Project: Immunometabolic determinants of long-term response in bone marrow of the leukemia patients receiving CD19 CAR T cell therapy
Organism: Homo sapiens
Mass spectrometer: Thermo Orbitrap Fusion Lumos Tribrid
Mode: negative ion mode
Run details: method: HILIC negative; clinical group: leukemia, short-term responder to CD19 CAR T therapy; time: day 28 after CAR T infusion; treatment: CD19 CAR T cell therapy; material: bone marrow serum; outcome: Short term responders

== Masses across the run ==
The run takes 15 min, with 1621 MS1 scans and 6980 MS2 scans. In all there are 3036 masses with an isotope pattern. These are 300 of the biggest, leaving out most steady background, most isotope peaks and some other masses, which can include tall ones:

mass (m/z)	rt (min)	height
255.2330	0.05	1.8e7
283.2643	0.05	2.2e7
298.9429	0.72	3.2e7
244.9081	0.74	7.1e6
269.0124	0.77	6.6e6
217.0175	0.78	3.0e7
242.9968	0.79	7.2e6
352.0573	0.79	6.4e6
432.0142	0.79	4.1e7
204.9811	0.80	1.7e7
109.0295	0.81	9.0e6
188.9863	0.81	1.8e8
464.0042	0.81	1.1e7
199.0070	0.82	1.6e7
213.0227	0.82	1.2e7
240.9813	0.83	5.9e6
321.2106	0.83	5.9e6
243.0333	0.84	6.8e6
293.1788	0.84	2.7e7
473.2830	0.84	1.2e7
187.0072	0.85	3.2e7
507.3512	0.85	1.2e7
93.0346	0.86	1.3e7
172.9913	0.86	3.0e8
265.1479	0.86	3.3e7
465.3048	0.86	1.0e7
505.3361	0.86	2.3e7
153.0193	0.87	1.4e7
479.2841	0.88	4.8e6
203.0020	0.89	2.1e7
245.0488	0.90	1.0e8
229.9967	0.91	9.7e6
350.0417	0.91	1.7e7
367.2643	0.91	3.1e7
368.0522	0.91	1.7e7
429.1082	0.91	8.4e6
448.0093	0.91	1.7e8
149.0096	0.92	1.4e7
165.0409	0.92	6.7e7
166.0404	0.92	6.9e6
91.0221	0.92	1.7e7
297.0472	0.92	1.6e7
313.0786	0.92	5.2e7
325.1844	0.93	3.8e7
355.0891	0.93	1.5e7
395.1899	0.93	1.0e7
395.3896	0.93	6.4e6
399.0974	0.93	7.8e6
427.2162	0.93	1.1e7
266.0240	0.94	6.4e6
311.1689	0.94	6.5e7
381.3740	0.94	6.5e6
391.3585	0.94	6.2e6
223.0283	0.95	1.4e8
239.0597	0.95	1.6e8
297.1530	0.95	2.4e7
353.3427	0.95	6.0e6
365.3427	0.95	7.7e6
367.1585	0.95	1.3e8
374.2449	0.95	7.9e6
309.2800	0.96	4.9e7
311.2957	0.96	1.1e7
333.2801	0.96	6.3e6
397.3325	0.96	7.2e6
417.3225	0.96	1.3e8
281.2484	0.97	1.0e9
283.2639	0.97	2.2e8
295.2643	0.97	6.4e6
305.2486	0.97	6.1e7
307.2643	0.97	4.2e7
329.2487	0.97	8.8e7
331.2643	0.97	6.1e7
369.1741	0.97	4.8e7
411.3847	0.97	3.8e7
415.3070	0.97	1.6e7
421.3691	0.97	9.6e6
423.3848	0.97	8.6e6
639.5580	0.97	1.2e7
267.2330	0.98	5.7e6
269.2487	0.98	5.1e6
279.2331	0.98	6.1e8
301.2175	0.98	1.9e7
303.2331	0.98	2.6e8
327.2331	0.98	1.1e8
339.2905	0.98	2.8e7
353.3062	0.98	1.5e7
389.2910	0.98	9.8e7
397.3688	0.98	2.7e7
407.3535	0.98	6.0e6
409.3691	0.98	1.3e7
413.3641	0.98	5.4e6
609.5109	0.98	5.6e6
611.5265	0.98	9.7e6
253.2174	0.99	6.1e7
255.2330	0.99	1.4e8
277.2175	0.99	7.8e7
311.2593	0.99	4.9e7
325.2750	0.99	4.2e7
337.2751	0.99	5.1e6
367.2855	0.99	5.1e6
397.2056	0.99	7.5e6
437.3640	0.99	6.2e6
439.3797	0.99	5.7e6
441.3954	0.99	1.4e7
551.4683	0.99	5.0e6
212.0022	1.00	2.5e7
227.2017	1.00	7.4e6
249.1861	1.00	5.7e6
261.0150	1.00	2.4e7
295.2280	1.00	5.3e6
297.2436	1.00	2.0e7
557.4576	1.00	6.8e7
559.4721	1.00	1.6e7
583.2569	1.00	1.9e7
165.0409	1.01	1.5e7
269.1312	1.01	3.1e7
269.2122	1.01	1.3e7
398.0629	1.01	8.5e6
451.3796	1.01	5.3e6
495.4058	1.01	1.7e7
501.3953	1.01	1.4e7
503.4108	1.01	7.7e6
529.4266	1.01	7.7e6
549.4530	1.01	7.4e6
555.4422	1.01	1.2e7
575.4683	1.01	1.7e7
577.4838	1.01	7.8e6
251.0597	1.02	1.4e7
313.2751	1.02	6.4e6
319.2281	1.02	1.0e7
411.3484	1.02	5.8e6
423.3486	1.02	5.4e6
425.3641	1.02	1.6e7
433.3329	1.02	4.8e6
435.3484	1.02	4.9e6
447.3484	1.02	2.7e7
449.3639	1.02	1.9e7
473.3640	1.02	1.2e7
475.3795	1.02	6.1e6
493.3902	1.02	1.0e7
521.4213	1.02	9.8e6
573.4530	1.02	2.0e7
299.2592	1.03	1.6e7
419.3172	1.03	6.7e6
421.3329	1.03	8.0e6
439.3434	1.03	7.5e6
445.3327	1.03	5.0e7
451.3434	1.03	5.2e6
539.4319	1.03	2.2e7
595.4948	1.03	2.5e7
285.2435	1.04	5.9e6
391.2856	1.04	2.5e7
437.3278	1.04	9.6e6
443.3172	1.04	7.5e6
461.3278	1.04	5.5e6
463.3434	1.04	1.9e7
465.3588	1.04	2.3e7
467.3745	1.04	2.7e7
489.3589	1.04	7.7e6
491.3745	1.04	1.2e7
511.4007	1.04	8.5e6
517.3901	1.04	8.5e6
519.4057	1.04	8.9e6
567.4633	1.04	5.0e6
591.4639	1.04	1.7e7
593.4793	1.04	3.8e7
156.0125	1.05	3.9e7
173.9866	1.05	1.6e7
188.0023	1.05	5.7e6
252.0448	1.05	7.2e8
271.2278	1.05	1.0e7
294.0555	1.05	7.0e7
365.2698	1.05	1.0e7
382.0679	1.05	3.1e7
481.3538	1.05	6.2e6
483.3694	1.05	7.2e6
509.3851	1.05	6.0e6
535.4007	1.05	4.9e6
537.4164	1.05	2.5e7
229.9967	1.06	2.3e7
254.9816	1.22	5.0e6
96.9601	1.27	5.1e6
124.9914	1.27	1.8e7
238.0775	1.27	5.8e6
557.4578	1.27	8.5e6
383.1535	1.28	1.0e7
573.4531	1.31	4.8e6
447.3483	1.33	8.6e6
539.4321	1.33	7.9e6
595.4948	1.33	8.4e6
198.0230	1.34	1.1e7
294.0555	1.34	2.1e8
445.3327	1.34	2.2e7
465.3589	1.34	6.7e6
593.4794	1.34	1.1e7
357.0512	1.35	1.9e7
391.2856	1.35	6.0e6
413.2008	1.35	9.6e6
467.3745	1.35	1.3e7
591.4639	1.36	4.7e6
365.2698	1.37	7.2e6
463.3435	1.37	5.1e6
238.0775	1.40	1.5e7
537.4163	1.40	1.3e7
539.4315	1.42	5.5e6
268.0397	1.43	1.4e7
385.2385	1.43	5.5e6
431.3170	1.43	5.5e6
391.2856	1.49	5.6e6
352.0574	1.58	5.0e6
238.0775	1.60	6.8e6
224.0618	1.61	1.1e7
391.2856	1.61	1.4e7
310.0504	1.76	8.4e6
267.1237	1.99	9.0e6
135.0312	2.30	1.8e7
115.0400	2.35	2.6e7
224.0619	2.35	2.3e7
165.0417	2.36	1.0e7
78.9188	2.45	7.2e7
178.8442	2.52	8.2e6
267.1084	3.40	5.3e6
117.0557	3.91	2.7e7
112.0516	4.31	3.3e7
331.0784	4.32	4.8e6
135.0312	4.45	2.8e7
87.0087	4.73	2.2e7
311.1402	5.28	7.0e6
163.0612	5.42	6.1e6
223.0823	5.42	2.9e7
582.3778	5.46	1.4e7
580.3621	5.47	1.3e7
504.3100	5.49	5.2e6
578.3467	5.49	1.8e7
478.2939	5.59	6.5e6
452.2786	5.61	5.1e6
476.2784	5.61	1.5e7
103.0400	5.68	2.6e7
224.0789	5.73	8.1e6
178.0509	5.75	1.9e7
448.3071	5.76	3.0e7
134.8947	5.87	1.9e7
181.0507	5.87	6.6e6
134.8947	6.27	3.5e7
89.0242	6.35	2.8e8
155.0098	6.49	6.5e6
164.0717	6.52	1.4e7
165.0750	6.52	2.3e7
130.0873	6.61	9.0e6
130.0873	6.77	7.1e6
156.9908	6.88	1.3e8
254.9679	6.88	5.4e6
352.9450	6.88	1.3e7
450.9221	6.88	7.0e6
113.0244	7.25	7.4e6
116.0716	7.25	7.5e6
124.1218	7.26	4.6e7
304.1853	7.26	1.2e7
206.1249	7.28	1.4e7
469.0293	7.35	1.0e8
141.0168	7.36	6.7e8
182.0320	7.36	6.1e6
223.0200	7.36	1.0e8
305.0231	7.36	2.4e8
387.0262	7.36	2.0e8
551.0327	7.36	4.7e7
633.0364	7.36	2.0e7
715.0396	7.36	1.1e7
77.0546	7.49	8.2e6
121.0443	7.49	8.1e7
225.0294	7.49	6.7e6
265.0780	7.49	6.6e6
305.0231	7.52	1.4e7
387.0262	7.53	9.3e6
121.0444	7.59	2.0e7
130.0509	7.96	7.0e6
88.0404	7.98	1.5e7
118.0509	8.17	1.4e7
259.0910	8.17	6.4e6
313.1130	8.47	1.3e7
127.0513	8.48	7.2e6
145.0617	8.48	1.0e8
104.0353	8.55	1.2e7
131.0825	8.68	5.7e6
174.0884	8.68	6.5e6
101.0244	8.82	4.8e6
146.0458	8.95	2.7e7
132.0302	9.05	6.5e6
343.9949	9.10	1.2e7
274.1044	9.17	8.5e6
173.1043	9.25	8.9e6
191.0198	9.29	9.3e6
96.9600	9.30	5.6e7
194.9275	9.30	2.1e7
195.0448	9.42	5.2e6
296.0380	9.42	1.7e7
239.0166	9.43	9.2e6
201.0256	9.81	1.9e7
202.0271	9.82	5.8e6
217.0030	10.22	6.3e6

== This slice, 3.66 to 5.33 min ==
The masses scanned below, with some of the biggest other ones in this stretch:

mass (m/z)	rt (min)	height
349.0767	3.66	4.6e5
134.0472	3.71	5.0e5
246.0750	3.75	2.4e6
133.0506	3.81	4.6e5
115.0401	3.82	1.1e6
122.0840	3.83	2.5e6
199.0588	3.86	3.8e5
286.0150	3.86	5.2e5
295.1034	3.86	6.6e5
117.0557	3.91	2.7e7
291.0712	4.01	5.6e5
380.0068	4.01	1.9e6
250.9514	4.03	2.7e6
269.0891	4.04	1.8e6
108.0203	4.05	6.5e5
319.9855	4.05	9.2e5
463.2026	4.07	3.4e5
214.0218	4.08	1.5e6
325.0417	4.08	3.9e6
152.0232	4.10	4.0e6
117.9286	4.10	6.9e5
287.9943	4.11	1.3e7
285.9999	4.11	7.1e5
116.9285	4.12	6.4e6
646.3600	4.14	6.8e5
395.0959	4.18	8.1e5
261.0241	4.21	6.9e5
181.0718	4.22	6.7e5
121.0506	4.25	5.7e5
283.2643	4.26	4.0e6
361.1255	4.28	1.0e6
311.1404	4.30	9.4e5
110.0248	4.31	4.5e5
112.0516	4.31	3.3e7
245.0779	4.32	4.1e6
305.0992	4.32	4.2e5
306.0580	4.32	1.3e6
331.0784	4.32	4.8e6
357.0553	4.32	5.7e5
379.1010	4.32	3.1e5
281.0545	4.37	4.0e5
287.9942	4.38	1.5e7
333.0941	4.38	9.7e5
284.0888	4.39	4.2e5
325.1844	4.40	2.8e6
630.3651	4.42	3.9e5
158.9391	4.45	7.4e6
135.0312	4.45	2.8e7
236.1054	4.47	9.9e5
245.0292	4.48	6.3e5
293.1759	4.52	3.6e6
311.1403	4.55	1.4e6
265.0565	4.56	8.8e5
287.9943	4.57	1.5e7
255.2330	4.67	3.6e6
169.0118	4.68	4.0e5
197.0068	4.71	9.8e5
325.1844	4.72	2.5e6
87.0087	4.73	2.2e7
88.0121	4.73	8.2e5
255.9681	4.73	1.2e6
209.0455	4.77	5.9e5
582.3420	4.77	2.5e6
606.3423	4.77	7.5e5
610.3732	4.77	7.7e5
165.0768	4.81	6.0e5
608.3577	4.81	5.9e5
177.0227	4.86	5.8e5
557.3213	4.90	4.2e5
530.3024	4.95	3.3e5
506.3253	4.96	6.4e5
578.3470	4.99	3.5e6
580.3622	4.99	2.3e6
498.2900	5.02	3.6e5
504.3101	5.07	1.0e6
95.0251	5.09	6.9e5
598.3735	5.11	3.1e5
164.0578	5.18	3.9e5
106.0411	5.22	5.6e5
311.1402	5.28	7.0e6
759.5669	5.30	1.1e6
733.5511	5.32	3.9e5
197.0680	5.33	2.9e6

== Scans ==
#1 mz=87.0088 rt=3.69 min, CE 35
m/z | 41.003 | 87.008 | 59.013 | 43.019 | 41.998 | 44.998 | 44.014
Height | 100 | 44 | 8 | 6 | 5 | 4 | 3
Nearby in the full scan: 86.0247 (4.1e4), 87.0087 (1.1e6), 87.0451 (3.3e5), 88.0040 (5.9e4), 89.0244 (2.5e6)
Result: Ion formula C3H3O3-; adduct and structure open.
Peak assignments: 41.003: C2HO- (CH2O2 lost); 43.019: C2H3O- (CO2 lost); 59.013: C2H3O2- (CO lost); 87.008: precursor

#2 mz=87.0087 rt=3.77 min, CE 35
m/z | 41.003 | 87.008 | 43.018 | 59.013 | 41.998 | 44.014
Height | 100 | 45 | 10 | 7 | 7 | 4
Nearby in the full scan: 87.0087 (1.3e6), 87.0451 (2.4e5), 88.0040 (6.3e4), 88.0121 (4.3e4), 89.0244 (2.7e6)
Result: Ion formula C3H3O3-; adduct and structure open.
Peak assignments: 41.003: C2HO- (CH2O2 lost); 43.018: C2H3O- (CO2 lost); 59.013: C2H3O2- (CO lost); 87.008: precursor

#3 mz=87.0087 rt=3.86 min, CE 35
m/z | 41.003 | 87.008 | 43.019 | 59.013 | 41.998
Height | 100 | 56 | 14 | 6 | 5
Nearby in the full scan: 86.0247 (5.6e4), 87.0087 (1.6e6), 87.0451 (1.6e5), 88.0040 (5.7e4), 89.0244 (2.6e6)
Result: Ion formula C3H3O3-; adduct and structure open.
Peak assignments: 41.003: C2HO- (CH2O2 lost); 43.019: C2H3O- (CO2 lost); 59.013: C2H3O2- (CO lost); 87.008: precursor

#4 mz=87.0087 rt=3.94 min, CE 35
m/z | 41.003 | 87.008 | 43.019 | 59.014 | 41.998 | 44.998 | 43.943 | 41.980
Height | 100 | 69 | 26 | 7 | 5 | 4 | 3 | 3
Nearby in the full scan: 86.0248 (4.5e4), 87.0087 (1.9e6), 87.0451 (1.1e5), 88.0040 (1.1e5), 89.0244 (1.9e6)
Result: Ion formula C3H3O3-; adduct and structure open.
Peak assignments: 41.003: C2HO- (CH2O2 lost); 43.019: C2H3O- (CO2 lost); 44.998: CHO2- (C2H2O lost); 59.014: C2H3O2- (CO lost); 87.008: precursor

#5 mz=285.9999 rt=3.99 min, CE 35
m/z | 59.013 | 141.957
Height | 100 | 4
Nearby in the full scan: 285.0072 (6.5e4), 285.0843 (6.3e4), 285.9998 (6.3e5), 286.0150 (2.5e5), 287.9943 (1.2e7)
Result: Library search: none. Candidate ion formulas, none certain: C6H10ClN3O6P- 0.10; C5H10N3O7P2- 0.09. Fragments with one fitting formula: 59.013 C2H3O2-.

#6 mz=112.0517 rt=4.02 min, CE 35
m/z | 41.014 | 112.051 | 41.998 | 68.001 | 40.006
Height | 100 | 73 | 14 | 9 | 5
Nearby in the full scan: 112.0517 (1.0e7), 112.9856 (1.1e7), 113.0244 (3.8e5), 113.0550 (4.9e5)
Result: Likely Creatinine, CN1CC(=O)NC1=N (C4H7N3O, [M-H]-).
Peak assignments: 41.998: CNO- cyanate; 112.051: precursor
Structure candidates for C4H7N3O [M-H]-, most likely first: Creatinine, CN1CC(=O)NC1=N: 75%; 2-amino-N-cyanopropanamide, CC(N)C(=O)NC#N: 4%; none of these: 21%

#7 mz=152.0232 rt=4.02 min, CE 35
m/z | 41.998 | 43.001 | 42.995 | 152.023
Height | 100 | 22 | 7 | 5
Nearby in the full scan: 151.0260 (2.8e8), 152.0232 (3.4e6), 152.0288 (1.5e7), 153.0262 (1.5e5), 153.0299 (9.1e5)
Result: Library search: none. Candidate ion formulas, none certain: C3H7ClN3O2- 0.11. The spectrum may be mixed.

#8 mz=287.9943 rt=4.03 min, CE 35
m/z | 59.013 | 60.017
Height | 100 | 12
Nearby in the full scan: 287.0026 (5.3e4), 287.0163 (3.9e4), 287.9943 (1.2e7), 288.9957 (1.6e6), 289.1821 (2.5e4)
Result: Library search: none. Candidate ion formulas, none certain: C8H8N3O5P2- 0.24. Fragments with one fitting formula: 59.013 C2H3O2-.

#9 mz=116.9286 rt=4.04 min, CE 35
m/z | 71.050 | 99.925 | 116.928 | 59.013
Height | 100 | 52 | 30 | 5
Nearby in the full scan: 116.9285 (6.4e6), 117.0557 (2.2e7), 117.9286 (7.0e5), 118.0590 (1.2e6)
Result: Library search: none. No formula scored well. The spectrum may be mixed.

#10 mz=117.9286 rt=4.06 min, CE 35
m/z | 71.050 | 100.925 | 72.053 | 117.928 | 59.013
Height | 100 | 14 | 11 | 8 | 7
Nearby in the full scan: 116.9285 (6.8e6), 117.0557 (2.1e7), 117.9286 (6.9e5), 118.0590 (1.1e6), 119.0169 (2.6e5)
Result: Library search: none. No formula scored well. The spectrum may be mixed.

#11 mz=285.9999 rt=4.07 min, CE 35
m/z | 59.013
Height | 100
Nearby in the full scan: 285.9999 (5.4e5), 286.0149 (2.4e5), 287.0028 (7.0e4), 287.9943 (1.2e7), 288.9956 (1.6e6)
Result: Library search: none. Candidate ion formulas, none certain: C6H10ClN3O6P- 0.13; C7H10Cl2N3O5- 0.09; C5H10N3O7P2- 0.09. Fragments with one fitting formula: 59.013 C2H3O2-.

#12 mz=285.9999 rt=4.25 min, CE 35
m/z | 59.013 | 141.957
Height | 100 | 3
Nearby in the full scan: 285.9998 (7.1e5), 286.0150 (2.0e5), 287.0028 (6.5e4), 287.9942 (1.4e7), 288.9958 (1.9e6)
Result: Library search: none. Candidate ion formulas, none certain: C6H10ClN3O6P- 0.19; C5H10N3O7P2- 0.14. Fragments with one fitting formula: 59.013 C2H3O2-.

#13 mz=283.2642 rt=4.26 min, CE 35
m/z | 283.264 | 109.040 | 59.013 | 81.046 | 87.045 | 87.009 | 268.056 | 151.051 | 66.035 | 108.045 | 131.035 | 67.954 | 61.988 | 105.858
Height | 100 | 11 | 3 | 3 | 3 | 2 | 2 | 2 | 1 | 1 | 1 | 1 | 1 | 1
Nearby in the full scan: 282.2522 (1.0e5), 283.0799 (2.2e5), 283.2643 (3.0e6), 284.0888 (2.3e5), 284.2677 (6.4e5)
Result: Ion formula C18H35O2-; adduct and structure open.

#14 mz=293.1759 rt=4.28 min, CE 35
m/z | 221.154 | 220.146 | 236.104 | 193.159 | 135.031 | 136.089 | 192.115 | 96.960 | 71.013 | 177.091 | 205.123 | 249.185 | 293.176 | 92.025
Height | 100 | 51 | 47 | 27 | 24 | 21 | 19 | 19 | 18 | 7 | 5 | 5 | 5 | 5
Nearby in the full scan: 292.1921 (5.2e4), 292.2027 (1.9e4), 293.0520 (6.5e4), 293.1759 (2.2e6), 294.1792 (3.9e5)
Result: [M-H]- of C17H26O4; probably CC(C)(C)C1=CC(O)(CCC(=O)O)C=C(C(C)(C)C)C1=O or a near isomer.
Peak assignments: 71.013: C3H3O2-; 136.089: C9H12O-•; 177.091: C11H13O2- (C6H12O2 lost); 192.115: C12H16O2-•; 193.159: C13H21O- (C4H4O3 lost); 205.123: C13H17O2- (C4H8O2 lost); 220.146: C14H20O2-•; 221.154: C14H21O2- (C3H4O2 lost); 236.104: C13H16O4-•; 249.185: C16H25O2- (CO2 lost); 293.176: precursor
Structure candidates for C17H26O4 [M-H]-, most likely first: CC(C)(C)C1=CC(O)(CCC(=O)O)C=C(C(C)(C)C)C1=O: 48%; none of these: 52%

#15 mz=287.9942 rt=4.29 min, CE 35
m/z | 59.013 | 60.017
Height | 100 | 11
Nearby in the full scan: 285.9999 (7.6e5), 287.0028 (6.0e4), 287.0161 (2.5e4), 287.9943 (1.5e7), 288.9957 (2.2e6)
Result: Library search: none. Candidate ion formulas, none certain: C8H8N3O5P2- 0.24. Fragments with one fitting formula: 59.013 C2H3O2-.

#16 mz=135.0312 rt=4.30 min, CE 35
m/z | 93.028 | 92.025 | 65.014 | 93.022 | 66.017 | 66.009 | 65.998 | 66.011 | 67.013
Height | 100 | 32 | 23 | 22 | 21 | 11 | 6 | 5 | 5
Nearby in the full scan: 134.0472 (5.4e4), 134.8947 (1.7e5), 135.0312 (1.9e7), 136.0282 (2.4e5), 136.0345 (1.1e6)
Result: Ion formula C5H3N4O-; adduct and structure open. Much of the strong signal is not assigned to this ion.

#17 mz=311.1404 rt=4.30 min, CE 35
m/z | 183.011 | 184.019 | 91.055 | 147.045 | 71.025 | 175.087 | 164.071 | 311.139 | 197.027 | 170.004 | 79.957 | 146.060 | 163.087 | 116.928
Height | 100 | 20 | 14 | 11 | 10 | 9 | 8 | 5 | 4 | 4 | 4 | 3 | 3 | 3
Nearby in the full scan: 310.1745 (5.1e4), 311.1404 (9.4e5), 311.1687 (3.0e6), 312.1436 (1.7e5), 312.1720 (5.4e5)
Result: Ion formula C18H19N2O3-; adduct and structure open. The spectrum may be mixed.

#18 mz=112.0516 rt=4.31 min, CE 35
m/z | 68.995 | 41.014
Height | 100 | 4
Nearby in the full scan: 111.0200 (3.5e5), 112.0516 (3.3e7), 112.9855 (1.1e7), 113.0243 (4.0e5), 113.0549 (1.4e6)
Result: C4H6N3O-; most likely C4H7N3O as [M-H]-. No structure assigned. Much of the strong signal is not assigned to this ion.

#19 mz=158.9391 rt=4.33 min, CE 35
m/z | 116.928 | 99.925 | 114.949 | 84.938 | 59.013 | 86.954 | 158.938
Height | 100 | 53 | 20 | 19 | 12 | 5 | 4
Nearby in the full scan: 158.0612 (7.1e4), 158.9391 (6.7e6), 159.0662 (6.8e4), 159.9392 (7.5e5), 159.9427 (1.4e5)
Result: Reads as inorganic or metal-containing ion.

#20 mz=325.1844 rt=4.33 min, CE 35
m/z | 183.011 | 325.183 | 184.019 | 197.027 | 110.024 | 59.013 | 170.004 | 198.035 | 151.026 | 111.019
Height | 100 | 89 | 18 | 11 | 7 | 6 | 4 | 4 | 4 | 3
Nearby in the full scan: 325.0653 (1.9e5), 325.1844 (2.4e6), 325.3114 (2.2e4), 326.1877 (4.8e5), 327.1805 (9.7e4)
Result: Tentatively 4-dodecan-6-ylbenzenesulfonic acid, CCCCCCC(CCCCC)c1ccc(S(=O)(=O)O)cc1 or a related isomer (C18H30O3S, [M-H]-).
Peak assignments: 59.013: C2H3O2-; 183.011: C8H7O3S- (C10H22 lost); 184.019: C8H8O3S-•; 197.027: C9H9O3S- (C9H20 lost); 325.183: precursor

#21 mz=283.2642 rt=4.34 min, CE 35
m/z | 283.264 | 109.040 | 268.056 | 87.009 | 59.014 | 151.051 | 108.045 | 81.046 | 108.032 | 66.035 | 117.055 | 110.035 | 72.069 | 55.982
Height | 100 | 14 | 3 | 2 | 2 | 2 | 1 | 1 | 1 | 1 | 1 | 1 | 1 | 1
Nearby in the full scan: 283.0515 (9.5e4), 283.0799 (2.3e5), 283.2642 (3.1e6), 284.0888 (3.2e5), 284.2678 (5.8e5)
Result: Ion formula C18H35O2-; adduct and structure open. Possibly formed in the source.

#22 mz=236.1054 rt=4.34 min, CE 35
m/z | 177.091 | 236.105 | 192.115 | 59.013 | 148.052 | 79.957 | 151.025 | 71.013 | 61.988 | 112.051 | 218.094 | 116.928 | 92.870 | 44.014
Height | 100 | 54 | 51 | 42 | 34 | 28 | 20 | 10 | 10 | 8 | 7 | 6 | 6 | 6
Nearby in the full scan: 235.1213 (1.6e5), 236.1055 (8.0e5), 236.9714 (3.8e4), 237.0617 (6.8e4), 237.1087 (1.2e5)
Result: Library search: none. Candidate ion formulas, none certain: C9H19NO4P- 0.15. Mass differences fit CO2 to 192.115. Fragments with one fitting formula: 112.051 C4H6N3O-, 71.013 C3H3O2-, 59.013 C2H3O2-.

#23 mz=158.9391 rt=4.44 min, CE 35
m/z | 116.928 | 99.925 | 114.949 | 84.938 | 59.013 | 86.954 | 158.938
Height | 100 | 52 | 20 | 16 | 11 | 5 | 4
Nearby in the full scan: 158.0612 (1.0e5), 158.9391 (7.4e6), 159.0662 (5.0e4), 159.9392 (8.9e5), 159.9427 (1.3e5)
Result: Reads as inorganic or metal-containing ion.

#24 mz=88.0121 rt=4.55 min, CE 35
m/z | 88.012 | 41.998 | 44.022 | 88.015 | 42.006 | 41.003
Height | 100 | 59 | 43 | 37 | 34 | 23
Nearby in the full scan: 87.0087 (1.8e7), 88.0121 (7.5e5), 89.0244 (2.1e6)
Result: Ion formula C3H3O3-; adduct and structure open. The selected precursor is its M+1 isotope peak.

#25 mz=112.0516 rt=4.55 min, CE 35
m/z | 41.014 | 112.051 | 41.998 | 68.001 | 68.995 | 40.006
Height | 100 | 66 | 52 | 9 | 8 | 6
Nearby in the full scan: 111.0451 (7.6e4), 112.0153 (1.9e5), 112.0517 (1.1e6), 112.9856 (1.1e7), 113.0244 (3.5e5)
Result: Likely Creatinine, CN1CC(=O)NC1=N (C4H7N3O, [M-H]-). Likely class: Carboxylic acids and derivatives.
Peak assignments: 41.998: CNO- cyanate; 112.051: precursor
Structure candidates for C4H7N3O [M-H]-, most likely first: Creatinine, CN1CC(=O)NC1=N: 75%; 2-amino-N-cyanopropanamide, CC(N)C(=O)NC#N: 4%; none of these: 21%

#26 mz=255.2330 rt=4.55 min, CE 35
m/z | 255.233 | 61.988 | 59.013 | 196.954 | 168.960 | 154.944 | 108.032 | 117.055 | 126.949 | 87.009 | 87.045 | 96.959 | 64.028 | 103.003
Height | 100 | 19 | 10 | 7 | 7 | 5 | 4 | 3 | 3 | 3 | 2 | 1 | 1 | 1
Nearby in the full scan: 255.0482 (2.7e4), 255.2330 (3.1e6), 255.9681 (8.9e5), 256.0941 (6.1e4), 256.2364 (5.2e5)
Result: Best ion formula, uncertain: C16H31O2-. Possibly formed in the source.

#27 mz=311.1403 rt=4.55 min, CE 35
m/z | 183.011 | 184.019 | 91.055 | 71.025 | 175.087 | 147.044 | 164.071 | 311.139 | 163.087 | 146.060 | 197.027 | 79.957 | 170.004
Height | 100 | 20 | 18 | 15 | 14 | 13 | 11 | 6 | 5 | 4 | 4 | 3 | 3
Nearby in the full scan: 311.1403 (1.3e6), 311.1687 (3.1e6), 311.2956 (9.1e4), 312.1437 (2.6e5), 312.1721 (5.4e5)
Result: Ion formula C18H19N2O3-; adduct and structure open. The spectrum may be mixed.

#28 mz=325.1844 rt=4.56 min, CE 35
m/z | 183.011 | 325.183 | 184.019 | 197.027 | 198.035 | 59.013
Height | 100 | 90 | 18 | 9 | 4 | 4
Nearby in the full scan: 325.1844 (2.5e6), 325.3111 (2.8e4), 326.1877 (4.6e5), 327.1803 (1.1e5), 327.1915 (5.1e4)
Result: Tentatively 4-dodecan-6-ylbenzenesulfonic acid, CCCCCCC(CCCCC)c1ccc(S(=O)(=O)O)cc1 or a related isomer (C18H30O3S, [M-H]-).
Peak assignments: 59.013: C2H3O2-; 183.011: C8H7O3S- (C10H22 lost); 184.019: C8H8O3S-•; 197.027: C9H9O3S- (C9H20 lost); 325.183: precursor

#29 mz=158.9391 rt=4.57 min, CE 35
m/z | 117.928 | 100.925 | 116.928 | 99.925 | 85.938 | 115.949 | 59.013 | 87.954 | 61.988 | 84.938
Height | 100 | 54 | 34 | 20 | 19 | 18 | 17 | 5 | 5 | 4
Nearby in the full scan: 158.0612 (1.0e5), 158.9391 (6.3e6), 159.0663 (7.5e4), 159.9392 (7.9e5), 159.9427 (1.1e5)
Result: Reads as inorganic or metal-containing ion.

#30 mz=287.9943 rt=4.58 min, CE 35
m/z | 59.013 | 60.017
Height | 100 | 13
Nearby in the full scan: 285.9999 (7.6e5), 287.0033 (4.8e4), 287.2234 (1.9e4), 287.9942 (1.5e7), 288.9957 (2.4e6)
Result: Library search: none. Candidate ion formulas, none certain: C8H8N3O5P2- 0.43. Fragments with one fitting formula: 59.013 C2H3O2-.

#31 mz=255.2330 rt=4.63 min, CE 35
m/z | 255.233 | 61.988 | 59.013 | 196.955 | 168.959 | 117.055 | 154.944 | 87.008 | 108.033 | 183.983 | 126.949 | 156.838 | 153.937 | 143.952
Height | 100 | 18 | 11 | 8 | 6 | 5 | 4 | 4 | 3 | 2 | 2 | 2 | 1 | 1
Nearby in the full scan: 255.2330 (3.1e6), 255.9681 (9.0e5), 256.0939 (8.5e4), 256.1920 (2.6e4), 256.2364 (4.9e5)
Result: Best ion formula, uncertain: C16H31O2-. Possibly formed in the source.

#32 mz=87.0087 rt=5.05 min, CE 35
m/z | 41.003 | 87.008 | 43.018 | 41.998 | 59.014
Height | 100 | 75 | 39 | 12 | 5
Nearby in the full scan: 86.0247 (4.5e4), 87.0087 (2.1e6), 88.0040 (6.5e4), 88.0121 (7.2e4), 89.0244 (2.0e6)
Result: Ion formula C3H3O3-; adduct and structure open.
Peak assignments: 41.003: C2HO- (CH2O2 lost); 43.018: C2H3O- (CO2 lost); 59.014: C2H3O2- (CO lost); 87.008: precursor

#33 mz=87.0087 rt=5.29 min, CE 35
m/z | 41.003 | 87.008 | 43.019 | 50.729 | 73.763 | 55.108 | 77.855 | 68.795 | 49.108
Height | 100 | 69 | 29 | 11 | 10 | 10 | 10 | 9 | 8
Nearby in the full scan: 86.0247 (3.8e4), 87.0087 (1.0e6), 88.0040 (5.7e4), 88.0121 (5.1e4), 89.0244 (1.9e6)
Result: Ion formula C3H3O3-; adduct and structure open.
Peak assignments: 41.003: C2HO- (CH2O2 lost); 43.019: C2H3O- (CO2 lost); 87.008: precursor

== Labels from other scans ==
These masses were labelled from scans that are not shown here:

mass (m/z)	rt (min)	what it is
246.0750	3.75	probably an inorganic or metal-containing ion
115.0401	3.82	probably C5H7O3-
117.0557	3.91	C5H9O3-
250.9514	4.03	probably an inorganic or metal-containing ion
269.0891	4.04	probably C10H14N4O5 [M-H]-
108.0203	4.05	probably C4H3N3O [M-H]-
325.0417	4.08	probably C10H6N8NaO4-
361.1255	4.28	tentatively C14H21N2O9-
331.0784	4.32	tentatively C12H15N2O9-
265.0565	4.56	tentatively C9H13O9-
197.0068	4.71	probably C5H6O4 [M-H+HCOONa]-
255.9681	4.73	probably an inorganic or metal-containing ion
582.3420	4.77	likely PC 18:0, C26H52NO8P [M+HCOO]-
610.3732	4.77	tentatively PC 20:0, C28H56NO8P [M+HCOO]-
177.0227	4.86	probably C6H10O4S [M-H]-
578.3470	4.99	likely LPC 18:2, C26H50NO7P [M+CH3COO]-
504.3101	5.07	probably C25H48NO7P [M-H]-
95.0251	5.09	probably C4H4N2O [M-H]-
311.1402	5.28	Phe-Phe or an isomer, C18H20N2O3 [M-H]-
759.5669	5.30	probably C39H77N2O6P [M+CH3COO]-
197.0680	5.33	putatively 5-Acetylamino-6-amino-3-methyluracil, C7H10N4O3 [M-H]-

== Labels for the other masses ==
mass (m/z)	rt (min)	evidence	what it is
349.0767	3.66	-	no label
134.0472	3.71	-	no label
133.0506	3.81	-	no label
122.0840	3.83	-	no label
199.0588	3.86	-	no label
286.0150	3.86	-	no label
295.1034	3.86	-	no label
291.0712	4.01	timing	probably [M+Na-2H]- of the molecule that gives 269.0891 (C10H14N4O5)
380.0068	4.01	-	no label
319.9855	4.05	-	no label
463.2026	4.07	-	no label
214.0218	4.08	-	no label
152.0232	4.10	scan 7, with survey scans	probably an isotope peak of 151.0260
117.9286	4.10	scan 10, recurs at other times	no label (perhaps background, or a peak's tail)
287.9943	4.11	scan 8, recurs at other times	no label (perhaps background, or a peak's tail)
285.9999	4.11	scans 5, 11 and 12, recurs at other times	no label (perhaps background, or a peak's tail)
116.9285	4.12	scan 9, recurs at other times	no label (perhaps background, or a peak's tail)
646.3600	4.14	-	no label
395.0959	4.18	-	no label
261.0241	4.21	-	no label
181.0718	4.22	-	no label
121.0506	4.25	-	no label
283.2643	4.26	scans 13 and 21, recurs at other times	probably C18H35O2- (perhaps background, or a peak's tail)
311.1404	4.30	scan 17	probably C18H19N2O3- (the spectrum may be mixed)
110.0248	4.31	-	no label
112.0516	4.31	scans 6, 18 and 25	likely Creatinine, C4H7N3O [M-H]-
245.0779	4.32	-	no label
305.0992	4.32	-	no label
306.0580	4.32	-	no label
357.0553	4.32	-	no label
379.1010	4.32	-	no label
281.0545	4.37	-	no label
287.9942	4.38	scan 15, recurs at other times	no label (perhaps background, or a peak's tail)
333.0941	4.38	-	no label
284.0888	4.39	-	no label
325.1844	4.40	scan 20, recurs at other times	tentatively 4-dodecan-6-ylbenzenesulfonic acid or an isomer, C18H30O3S [M-H]-, usually a lab contaminant (perhaps background, or a peak's tail)
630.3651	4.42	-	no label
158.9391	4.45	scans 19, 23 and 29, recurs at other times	probably an inorganic or metal-containing ion (perhaps background, or a peak's tail)
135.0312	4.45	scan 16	probably C5H3N4O- (the spectrum may be mixed)
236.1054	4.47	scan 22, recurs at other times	no label (perhaps background, or a peak's tail)
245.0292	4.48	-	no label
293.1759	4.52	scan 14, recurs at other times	likely CC(C)(C)C1=CC(O)(CCC(=O)O)C=C(C(C)(C)C)C1=O or an isomer, C17H26O4 [M-H]-, usually a lab contaminant (perhaps background, or a peak's tail)
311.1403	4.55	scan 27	probably C18H19N2O3- (the spectrum may be mixed)
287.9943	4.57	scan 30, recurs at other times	no label (perhaps background, or a peak's tail)
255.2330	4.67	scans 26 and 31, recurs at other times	tentatively C16H31O2- (perhaps background, or a peak's tail)
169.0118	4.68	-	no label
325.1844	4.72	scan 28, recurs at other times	tentatively 4-dodecan-6-ylbenzenesulfonic acid or an isomer, C18H30O3S [M-H]-, usually a lab contaminant (perhaps background, or a peak's tail)
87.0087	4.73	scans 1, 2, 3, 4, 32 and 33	C3H3O3-
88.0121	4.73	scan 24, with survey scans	probably an isotope peak of 87.0087
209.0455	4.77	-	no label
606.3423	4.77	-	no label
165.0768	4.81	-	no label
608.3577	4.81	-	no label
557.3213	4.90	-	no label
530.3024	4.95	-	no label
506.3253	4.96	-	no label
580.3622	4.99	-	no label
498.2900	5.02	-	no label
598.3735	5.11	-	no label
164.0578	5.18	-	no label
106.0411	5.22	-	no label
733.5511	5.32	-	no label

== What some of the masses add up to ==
- At 4.04 min, 2 masses probably come from one molecule, C10H14N4O5: 269.0891 [M-H]- and 291.0712 [M+Na-2H]-.